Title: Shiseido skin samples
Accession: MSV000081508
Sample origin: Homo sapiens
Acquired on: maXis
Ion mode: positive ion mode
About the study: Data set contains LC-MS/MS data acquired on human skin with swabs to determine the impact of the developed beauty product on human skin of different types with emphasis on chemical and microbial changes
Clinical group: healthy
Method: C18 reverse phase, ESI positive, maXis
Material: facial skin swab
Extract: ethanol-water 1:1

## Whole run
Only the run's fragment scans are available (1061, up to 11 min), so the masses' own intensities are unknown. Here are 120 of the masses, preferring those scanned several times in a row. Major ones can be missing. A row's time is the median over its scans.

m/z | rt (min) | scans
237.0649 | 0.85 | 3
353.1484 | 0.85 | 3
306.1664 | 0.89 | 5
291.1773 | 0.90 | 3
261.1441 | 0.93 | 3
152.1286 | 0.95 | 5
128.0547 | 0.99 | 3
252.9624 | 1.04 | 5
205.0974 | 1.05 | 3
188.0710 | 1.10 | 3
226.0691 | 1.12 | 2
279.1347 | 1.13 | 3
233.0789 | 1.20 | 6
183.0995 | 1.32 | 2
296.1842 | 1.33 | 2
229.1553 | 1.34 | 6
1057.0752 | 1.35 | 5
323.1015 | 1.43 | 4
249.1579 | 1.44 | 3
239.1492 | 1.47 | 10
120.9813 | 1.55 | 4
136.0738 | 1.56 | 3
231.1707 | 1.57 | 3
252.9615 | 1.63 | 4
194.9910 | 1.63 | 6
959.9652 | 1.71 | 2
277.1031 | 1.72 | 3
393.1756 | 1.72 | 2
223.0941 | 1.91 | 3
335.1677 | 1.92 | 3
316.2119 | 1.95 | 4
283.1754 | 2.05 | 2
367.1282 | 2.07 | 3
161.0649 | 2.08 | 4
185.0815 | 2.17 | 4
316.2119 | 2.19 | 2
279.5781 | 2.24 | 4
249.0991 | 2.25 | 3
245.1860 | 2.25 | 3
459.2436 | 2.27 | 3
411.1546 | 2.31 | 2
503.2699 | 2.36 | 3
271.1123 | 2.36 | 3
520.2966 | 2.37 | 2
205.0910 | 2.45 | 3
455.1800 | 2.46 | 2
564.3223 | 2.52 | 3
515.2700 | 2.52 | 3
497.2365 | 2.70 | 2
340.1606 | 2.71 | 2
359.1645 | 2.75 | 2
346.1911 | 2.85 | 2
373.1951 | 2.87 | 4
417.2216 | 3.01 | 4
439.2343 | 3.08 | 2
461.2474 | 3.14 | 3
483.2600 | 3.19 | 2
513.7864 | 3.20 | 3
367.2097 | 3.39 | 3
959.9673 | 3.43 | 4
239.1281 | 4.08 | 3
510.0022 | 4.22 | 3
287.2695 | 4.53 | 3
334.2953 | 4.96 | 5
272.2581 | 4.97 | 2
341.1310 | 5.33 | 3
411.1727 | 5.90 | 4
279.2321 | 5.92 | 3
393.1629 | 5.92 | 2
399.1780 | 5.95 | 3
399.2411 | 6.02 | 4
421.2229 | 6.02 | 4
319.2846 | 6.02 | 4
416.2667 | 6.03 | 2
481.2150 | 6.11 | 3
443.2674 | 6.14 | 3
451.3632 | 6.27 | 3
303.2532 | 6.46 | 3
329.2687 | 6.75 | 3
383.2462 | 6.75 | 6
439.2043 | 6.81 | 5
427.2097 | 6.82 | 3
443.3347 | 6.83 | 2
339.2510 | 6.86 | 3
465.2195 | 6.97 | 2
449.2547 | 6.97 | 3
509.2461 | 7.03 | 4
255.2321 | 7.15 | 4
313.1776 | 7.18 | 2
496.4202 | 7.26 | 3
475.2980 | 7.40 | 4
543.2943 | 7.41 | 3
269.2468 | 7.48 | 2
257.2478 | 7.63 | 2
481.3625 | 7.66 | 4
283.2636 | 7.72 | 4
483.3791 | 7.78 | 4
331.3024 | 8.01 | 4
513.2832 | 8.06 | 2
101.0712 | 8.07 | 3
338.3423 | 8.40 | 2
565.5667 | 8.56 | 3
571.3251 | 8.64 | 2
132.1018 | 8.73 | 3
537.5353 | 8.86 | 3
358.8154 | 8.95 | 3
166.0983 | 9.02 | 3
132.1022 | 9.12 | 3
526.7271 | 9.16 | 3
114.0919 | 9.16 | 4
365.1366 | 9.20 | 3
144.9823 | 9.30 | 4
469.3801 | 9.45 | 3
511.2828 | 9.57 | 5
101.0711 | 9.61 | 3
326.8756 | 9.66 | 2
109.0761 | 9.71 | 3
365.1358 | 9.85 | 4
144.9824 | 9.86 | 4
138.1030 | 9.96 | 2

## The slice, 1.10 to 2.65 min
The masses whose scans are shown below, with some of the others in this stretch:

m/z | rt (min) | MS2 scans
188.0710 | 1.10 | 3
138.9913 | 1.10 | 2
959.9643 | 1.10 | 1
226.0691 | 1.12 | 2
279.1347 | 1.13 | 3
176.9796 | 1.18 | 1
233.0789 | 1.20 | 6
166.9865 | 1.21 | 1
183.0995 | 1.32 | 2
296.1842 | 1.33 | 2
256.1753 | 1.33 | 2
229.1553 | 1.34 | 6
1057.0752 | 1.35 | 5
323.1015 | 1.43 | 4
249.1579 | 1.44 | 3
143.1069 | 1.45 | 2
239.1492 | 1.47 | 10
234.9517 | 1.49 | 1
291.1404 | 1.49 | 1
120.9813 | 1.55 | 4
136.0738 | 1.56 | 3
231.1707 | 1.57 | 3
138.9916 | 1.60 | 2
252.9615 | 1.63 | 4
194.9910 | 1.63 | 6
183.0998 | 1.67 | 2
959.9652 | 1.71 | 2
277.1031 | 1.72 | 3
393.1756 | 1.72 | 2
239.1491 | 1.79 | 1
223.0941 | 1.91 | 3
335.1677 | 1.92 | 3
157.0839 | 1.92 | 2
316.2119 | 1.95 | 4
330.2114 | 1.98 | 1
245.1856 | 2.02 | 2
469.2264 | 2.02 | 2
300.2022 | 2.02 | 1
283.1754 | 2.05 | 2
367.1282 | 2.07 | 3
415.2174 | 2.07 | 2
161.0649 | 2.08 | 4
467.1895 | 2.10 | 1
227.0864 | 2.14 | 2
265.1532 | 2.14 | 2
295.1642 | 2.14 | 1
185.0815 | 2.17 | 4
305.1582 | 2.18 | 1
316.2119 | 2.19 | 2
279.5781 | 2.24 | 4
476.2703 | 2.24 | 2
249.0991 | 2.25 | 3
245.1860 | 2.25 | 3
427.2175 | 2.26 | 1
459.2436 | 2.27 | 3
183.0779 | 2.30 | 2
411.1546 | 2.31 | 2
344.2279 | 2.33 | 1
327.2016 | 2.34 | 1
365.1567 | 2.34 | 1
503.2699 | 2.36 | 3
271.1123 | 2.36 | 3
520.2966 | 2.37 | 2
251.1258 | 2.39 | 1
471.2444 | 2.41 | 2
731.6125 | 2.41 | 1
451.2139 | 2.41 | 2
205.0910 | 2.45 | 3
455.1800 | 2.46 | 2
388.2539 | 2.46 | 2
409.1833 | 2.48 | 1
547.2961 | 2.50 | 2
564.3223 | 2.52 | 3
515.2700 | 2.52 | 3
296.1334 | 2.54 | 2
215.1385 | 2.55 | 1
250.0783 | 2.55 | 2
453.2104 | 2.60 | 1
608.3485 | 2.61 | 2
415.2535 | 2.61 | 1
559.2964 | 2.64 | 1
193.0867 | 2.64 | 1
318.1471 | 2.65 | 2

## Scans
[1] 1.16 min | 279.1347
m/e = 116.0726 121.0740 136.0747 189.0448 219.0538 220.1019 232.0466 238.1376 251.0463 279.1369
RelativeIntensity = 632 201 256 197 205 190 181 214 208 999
Tentative composition C14H19N2O4+. This scan alone may not settle the call.

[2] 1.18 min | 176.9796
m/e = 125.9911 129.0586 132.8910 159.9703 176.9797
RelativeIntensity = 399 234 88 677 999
Tentative composition C6H2NaO5+. This ion alone may not settle the call.

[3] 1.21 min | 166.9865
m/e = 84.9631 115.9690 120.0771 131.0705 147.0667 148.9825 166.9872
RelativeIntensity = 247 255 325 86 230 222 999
Reads as inorganic or metal-containing ion. This scan alone may not settle the call. Estimated probability 0.61.

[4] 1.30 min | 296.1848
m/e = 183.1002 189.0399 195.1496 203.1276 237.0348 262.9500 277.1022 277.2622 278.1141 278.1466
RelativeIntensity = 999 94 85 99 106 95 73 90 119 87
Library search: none. Ranked ion formulas (unconfirmed): C16H26NO4+, score 0.09.

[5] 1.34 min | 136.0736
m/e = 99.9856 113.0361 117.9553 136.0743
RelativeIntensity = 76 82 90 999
Tentative composition C6H11NNaO+. This ion alone may not settle the call.

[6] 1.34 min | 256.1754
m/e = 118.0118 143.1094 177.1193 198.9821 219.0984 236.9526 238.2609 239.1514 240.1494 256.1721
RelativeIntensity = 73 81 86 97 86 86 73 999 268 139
[M+NH4]+ of C10H22O6, probably pentaethylene glycol, OCCOCCOCCOCCOCCO. This scan alone may not settle the call. Estimated probability 0.81.
Candidates for C10H22O6 [M+NH4]+, with the chance of each:
- pentaethylene glycol, OCCOCCOCCOCCOCCO, p=81%
- none of these, p=19%
Assigned peaks:
- 239.1514: C10H23O6+ loss of NH3

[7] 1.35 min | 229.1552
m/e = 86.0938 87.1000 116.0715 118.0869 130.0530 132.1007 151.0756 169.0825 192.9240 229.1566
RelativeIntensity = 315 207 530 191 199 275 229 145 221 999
Likely formula C11H20N2O3 ([M+H]+, ion C11H21N2O3+). Estimated probability 0.82. Likely class: Carboxylic acids and derivatives.
Candidates for C11H20N2O3 [M+H]+, with the chance of each:
- H-Ile-Pro-OH, CCC(C)C(N)C(=O)N1CCCC1C(=O)O, p=15%
- Leucylproline, CC(C)CC(N)C(=O)N1CCCC1C(=O)O, p=9%
- none of these, p=76%
Assigned peaks:
- 229.1566: precursor
- 151.0756: C9H11O2+
- 132.1007: C6H14NO2+ loss of C5H7NO
- 118.0869: C5H12NO2+
- 116.0715: C5H10NO2+

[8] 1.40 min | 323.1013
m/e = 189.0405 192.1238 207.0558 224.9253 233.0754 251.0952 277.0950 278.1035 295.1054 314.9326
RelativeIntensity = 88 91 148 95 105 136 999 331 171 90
Tentative composition C18H15N2O4+. This scan alone may not settle the call. Estimated probability 0.72.
Candidates for C18H14N2O4 [M+H]+, with the chance of each:
- CC(C(=O)O)N1C(=O)c2ccccc2N2C(=O)c3ccccc3C21 (in silico), p=12%
- none of these, p=88%
Assigned peaks:
- 295.1054: C17H15N2O3+ loss of CO
- 277.0950: C17H13N2O2+ loss of CH2O2
- 207.0558: C13H7N2O+

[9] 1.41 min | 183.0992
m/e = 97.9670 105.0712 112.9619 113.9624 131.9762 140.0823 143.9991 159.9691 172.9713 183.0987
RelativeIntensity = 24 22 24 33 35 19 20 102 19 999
Reads as inorganic or metal-containing ion. Estimated probability 0.80.

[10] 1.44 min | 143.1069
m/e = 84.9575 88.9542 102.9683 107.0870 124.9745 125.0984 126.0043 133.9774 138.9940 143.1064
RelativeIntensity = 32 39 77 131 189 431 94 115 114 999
The ion is C8H15O2+.

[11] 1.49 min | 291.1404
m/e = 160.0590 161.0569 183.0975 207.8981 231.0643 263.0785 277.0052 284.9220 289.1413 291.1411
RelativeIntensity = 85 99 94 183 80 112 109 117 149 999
The ion is C11H24NaO7+. This ion alone may not settle the call.

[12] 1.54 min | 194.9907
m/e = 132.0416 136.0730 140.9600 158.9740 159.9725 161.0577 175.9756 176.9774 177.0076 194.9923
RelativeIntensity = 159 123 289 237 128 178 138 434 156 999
Tentative composition C6H4NaO6+. This scan alone may not settle the call.

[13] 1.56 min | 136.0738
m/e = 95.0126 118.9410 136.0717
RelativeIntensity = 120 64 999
Tentative composition C6H11NNaO+. This ion alone may not settle the call.

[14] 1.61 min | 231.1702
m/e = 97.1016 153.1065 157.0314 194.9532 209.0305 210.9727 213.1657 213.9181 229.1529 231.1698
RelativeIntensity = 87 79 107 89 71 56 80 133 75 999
Tentative composition C11H23N2O3+. This scan alone may not settle the call.

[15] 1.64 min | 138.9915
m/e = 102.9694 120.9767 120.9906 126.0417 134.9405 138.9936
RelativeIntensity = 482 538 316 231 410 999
Likely calcium adduct ion: CaCH7O5+. This scan alone may not settle the call. Estimated probability 0.82.

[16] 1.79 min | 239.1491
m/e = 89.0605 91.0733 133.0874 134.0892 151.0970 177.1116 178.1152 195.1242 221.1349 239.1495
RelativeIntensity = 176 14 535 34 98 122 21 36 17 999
[M+H]+ of C10H22O6, probably pentaethylene glycol, OCCOCCOCCOCCOCCO. Estimated probability 0.86. Likely class: Organooxygen compounds.
Candidates for C10H22O6 [M+H]+, with the chance of each:
- pentaethylene glycol, OCCOCCOCCOCCOCCO, p=86%
- none of these, p=14%
Assigned peaks:
- 239.1495: precursor
- 195.1242: C8H19O5+ loss of C2H4O
- 177.1116: C8H17O4+ (piece *CCOCCOCCOCCO)
- 151.0970: C6H15O4+ (piece *OCCOCCOCCO)
- 133.0874: C6H13O3+ (piece *CCOCCOCCO)
- 89.0605: C4H9O2+ (piece *CCOCCO)

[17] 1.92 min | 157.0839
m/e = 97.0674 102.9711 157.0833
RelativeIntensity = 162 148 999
Tentative composition C6H14NaO3+. This scan alone may not settle the call.

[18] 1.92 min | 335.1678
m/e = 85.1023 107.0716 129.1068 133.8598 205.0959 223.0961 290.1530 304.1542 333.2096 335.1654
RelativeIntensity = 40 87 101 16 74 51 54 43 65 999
The ion is C13H28NaO8+. This ion alone may not settle the call.

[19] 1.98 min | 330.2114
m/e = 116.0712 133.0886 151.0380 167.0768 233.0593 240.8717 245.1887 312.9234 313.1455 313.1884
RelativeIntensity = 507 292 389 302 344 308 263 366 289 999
Tentative composition C13H32NO8+. This ion alone may not settle the call. Much of the strong signal is not assigned to this ion.

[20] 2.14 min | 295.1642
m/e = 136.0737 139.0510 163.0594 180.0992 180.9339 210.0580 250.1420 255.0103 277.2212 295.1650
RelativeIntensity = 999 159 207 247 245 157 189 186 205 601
Tentative composition C15H23N2O4+. This scan alone may not settle the call.

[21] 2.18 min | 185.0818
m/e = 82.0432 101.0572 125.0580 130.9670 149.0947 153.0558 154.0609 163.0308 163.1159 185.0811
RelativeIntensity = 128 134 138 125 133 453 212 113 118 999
Likely formula C9H12O4 ([M+H]+, ion C9H13O4+). Estimated probability 0.87.
Candidates for C9H12O4 [M+H]+, with the chance of each:
- 3,4,5-Trimethoxyphenol, COc1cc(O)cc(OC)c1OC, p=19%
- COC(=O)C1=C(O)C(C)C=C(O)C1, p=6%
- 2-methoxy-3-methyl-5-methylperoxyphenol, COOc1cc(C)c(OC)c(O)c1, p=6%
- none of these, p=69%
Assigned peaks:
- 185.0811: precursor
- 153.0558: C8H9O3+ loss of CH4O
- 125.0580: C7H9O2+ loss of C2H4O2

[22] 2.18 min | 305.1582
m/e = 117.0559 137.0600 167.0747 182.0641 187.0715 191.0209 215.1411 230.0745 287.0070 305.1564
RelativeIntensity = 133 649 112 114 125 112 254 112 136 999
The ion is C12H26NaO7+. This ion alone may not settle the call.

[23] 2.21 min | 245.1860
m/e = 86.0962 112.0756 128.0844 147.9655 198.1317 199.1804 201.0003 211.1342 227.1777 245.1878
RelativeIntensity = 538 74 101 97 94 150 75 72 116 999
Likely formula C12H24N2O3 ([M+H]+, ion C12H25N2O3+). Estimated probability 0.83. Likely class: Carboxylic acids and derivatives.
Candidates for C12H24N2O3 [M+H]+, with the chance of each:
- H-Leu-Ile-OH, CCC(C)C(NC(=O)C(N)CC(C)C)C(=O)O, p=6%
- Leucylleucine, CC(C)CC(N)C(=O)NC(CC(C)C)C(=O)O, p=6%
- none of these, p=88%
Assigned peaks:
- 245.1878: precursor
- 227.1777: C12H23N2O2+ loss of H2O
- 199.1804: C11H23N2O+ loss of CH2O2
- 112.0756: C6H10NO+
- 86.0962: C5H12N+

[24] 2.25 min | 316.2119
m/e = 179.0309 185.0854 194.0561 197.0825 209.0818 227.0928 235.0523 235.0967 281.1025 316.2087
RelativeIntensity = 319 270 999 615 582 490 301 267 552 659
Tentative composition C16H30NO5+. This scan alone may not settle the call. Much of the strong signal is not assigned to this ion.

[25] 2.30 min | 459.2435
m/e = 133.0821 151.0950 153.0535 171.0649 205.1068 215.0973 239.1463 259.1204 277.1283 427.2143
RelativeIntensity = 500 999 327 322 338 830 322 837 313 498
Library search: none. No confident formula. Precursor loses CH4O to 427.2143.

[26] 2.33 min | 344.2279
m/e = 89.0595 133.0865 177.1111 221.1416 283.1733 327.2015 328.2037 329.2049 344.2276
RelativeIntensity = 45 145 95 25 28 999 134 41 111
C14H30O8, seen as [M+NH4]+; assigned to heptaethylene glycol, OCCOCCOCCOCCOCCOCCOCCO. Estimated probability 0.97. Likely class: Organooxygen compounds.
Candidates for C14H30O8 [M+NH4]+, with the chance of each:
- heptaethylene glycol, OCCOCCOCCOCCOCCOCCOCCO, p=97%
- none of these, p=3%
Assigned peaks:
- 344.2276: precursor
- 327.2015: C14H31O8+ loss of NH3
- 177.1111: C8H17O4+ (piece *CCOCCOCCOCCO)
- 133.0865: C6H13O3+ (piece *CCOCCOCCO)
- 89.0595: C4H9O2+ (piece *CCOCCO)

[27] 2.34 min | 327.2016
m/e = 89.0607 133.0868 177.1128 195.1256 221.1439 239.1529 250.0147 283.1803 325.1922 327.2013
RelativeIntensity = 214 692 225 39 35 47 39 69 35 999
Elutes with scan 26, and the two masses fit one molecule, C14H30O8, as [M+NH4]+ there and [M+H]+ here. Tentatively heptaethylene glycol, OCCOCCOCCOCCOCCOCCOCCO (C14H30O8, [M+H]+). This scan alone may not settle the call. Estimated probability 0.54.
Candidates for C14H30O8 [M+H]+, with the chance of each:
- heptaethylene glycol, OCCOCCOCCOCCOCCOCCOCCO, p=54%
- none of these, p=46%
Assigned peaks:
- 327.2013: precursor
- 177.1128: C8H17O4+
- 133.0868: C6H13O3+
- 89.0607: C4H9O2+

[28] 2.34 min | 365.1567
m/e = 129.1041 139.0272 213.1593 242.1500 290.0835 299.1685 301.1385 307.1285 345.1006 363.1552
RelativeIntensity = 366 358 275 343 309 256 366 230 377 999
Comes out with scan 26, and together they fit one molecule, C14H30O8, as [M+NH4]+ there and [M+K]+ here. Without that clue: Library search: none. No confident formula. Precursor loses CH2O2 + H2O to 301.1385. Fragments with one fitting formula: 129.1041 C6H13N2O+.

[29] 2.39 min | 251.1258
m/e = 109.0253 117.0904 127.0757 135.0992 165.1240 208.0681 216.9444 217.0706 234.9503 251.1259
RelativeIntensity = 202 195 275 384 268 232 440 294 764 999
Tentative composition C12H20NaO4+. This scan alone may not settle the call.

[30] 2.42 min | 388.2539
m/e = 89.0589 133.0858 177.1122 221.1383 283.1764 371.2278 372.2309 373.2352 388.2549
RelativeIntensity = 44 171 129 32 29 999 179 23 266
[M+NH4]+ of C16H34O9, probably Octaethylene glycol, OCCOCCOCCOCCOCCOCCOCCOCCO. Estimated probability 0.89. Likely class: Organooxygen compounds.
Candidates for C16H34O9 [M+NH4]+, with the chance of each:
- Octaethylene glycol, OCCOCCOCCOCCOCCOCCOCCOCCO, p=89%
- none of these, p=11%
Assigned peaks:
- 388.2549: precursor
- 371.2278: C16H35O9+ loss of NH3
- 177.1122: C8H17O4+ (piece *CCOCCOCCOCCO)
- 133.0858: C6H13O3+ (piece *CCOCCOCCO)
- 89.0589: C4H9O2+ (piece *CCOCCO)

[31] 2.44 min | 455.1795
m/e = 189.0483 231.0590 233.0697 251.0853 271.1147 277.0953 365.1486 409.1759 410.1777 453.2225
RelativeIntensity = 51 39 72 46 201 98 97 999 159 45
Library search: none. Ranked ion formulas (unconfirmed): C19H27N4O9+, score 0.09. Precursor loses CH2O2 to 409.1759.

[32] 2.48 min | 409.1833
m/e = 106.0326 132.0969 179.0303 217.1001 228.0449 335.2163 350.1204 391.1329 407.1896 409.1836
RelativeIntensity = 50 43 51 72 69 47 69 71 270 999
Appears at about the same time as scan 30, and the two masses fit one molecule, C16H34O9, as [M+NH4]+ there and [M+K]+ here. Without that clue: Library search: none. No confident formula.

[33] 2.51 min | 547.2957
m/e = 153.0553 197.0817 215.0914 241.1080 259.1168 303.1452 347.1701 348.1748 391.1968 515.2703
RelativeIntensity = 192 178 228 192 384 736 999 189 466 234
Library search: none. Ranked ion formulas (unconfirmed): C30H43O9+, score 0.08. Precursor loses CH4O to 515.2703.

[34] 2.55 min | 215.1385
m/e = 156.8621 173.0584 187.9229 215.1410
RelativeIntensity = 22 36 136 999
Tentative composition C10H19N2O3+. This scan alone may not settle the call.

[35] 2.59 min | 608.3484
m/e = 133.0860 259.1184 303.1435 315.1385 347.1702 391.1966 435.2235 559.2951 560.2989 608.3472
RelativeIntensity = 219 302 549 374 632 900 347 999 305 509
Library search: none. No confident formula.

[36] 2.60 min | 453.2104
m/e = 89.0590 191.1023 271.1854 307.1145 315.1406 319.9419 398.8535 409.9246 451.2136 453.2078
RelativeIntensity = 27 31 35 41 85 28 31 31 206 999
Tentative composition C18H38KO10+. This ion alone may not settle the call.

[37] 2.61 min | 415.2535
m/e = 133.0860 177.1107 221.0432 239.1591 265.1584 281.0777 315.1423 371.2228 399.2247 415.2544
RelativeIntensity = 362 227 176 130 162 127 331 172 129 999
The ion is C18H39O10+. This scan alone may not settle the call.

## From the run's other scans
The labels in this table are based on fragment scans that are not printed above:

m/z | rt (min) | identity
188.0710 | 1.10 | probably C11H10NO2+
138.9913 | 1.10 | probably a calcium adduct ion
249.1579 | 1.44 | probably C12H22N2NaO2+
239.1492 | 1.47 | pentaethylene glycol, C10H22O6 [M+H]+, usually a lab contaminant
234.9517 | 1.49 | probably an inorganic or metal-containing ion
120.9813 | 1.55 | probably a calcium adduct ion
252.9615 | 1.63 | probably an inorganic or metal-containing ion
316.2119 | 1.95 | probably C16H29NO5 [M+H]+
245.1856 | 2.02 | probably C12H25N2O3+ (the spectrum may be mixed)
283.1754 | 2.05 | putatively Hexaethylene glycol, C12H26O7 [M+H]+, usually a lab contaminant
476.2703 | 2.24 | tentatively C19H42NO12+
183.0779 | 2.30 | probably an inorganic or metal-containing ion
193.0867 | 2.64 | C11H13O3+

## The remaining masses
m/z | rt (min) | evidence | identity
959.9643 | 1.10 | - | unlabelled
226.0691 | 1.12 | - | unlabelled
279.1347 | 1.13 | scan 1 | tentatively C14H19N2O4+
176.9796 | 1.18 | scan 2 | tentatively C6H2NaO5+
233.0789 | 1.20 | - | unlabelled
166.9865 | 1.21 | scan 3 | probably an inorganic or metal-containing ion
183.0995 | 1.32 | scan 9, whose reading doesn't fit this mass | unlabelled
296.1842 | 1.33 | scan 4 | unlabelled
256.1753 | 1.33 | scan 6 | likely pentaethylene glycol, C10H22O6 [M+NH4]+, usually a lab contaminant
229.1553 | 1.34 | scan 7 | probably C11H20N2O3 [M+H]+
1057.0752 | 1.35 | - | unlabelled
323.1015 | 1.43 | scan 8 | tentatively C18H15N2O4+
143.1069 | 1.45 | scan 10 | probably C8H15O2+
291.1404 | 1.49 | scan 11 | probably C11H24NaO7+
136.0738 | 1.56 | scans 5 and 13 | tentatively C6H11NNaO+
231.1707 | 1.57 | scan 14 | tentatively C11H23N2O3+
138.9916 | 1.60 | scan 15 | probably a calcium adduct ion
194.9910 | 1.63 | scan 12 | tentatively C6H4NaO6+
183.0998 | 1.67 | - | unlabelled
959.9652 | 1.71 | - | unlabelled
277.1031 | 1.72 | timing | probably [M+K]+ of the molecule that gives 239.1491 (likely pentaethylene glycol), usually a lab contaminant
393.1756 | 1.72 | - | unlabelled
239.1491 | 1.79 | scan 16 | likely pentaethylene glycol, C10H22O6 [M+H]+, usually a lab contaminant
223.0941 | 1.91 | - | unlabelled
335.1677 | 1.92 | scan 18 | probably C13H28NaO8+
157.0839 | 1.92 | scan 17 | tentatively C6H14NaO3+
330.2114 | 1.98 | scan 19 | tentatively C13H32NO8+ (the spectrum may be mixed)
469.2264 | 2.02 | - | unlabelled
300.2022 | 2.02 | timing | probably [M+NH4]+ of the molecule that gives 283.1754 (putatively Hexaethylene glycol), usually a lab contaminant
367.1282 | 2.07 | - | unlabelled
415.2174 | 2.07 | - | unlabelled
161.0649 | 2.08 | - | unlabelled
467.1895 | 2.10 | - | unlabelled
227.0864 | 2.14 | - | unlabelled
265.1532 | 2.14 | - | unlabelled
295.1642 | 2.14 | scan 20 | tentatively C15H23N2O4+
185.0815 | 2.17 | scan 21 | probably C9H12O4 [M+H]+
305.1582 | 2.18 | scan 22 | probably C12H26NaO7+
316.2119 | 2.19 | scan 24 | tentatively C16H30NO5+ (the spectrum may be mixed)
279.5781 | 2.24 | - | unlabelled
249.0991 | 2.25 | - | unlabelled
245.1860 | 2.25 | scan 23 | probably C12H24N2O3 [M+H]+
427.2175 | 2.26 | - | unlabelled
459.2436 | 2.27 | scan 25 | unlabelled
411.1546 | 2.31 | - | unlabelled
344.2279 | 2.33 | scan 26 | heptaethylene glycol, C14H30O8 [M+NH4]+, usually a lab contaminant
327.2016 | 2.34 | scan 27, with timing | probably [M+H]+ of the molecule that gives 344.2279 (heptaethylene glycol), usually a lab contaminant
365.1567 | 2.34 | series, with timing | probably [M+K]+ of the molecule that gives 344.2279 (heptaethylene glycol), usually a lab contaminant
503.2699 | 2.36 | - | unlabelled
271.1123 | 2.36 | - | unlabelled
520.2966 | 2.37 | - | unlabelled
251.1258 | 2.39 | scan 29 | tentatively C12H20NaO4+
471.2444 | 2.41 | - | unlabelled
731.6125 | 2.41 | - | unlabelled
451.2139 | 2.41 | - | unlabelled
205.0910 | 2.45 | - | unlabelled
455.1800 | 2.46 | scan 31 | unlabelled
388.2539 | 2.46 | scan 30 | likely Octaethylene glycol, C16H34O9 [M+NH4]+, usually a lab contaminant
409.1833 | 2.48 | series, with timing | probably [M+K]+ of the molecule that gives 388.2539 (likely Octaethylene glycol), usually a lab contaminant
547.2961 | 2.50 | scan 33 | unlabelled
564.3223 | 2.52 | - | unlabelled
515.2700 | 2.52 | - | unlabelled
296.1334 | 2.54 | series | likely an ethoxylated polymer, in a series with steps of C2H4O
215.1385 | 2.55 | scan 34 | tentatively C10H19N2O3+
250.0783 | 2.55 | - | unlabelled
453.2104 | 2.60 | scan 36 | tentatively C18H38KO10+, in a PEG-type series, so probably a contaminant
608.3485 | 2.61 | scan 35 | unlabelled
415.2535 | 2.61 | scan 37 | probably C18H39O10+, in a PEG-type series, so probably a contaminant
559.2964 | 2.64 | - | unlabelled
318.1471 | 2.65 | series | likely an ethoxylated polymer, in a series with steps of C2H4O

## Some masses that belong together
- At 1.79 min, 2 masses probably come from one molecule, likely pentaethylene glycol (C10H22O6), usually a lab contaminant: 239.1491 [M+H]+ and 277.1031 [M+K]+.
- At 2.05 min, 2 masses probably come from one molecule, putatively Hexaethylene glycol (C12H26O7), usually a lab contaminant: 283.1754 [M+H]+ and 300.2022 [M+NH4]+.
- At 2.33 min, 3 masses probably come from one molecule, heptaethylene glycol (C14H30O8), usually a lab contaminant: 344.2279 [M+NH4]+, 327.2016 [M+H]+ and 365.1567 [M+K]+.
- At 2.46 min, 2 masses probably come from one molecule, likely Octaethylene glycol (C16H34O9), usually a lab contaminant: 388.2539 [M+NH4]+ and 409.1833 [M+K]+.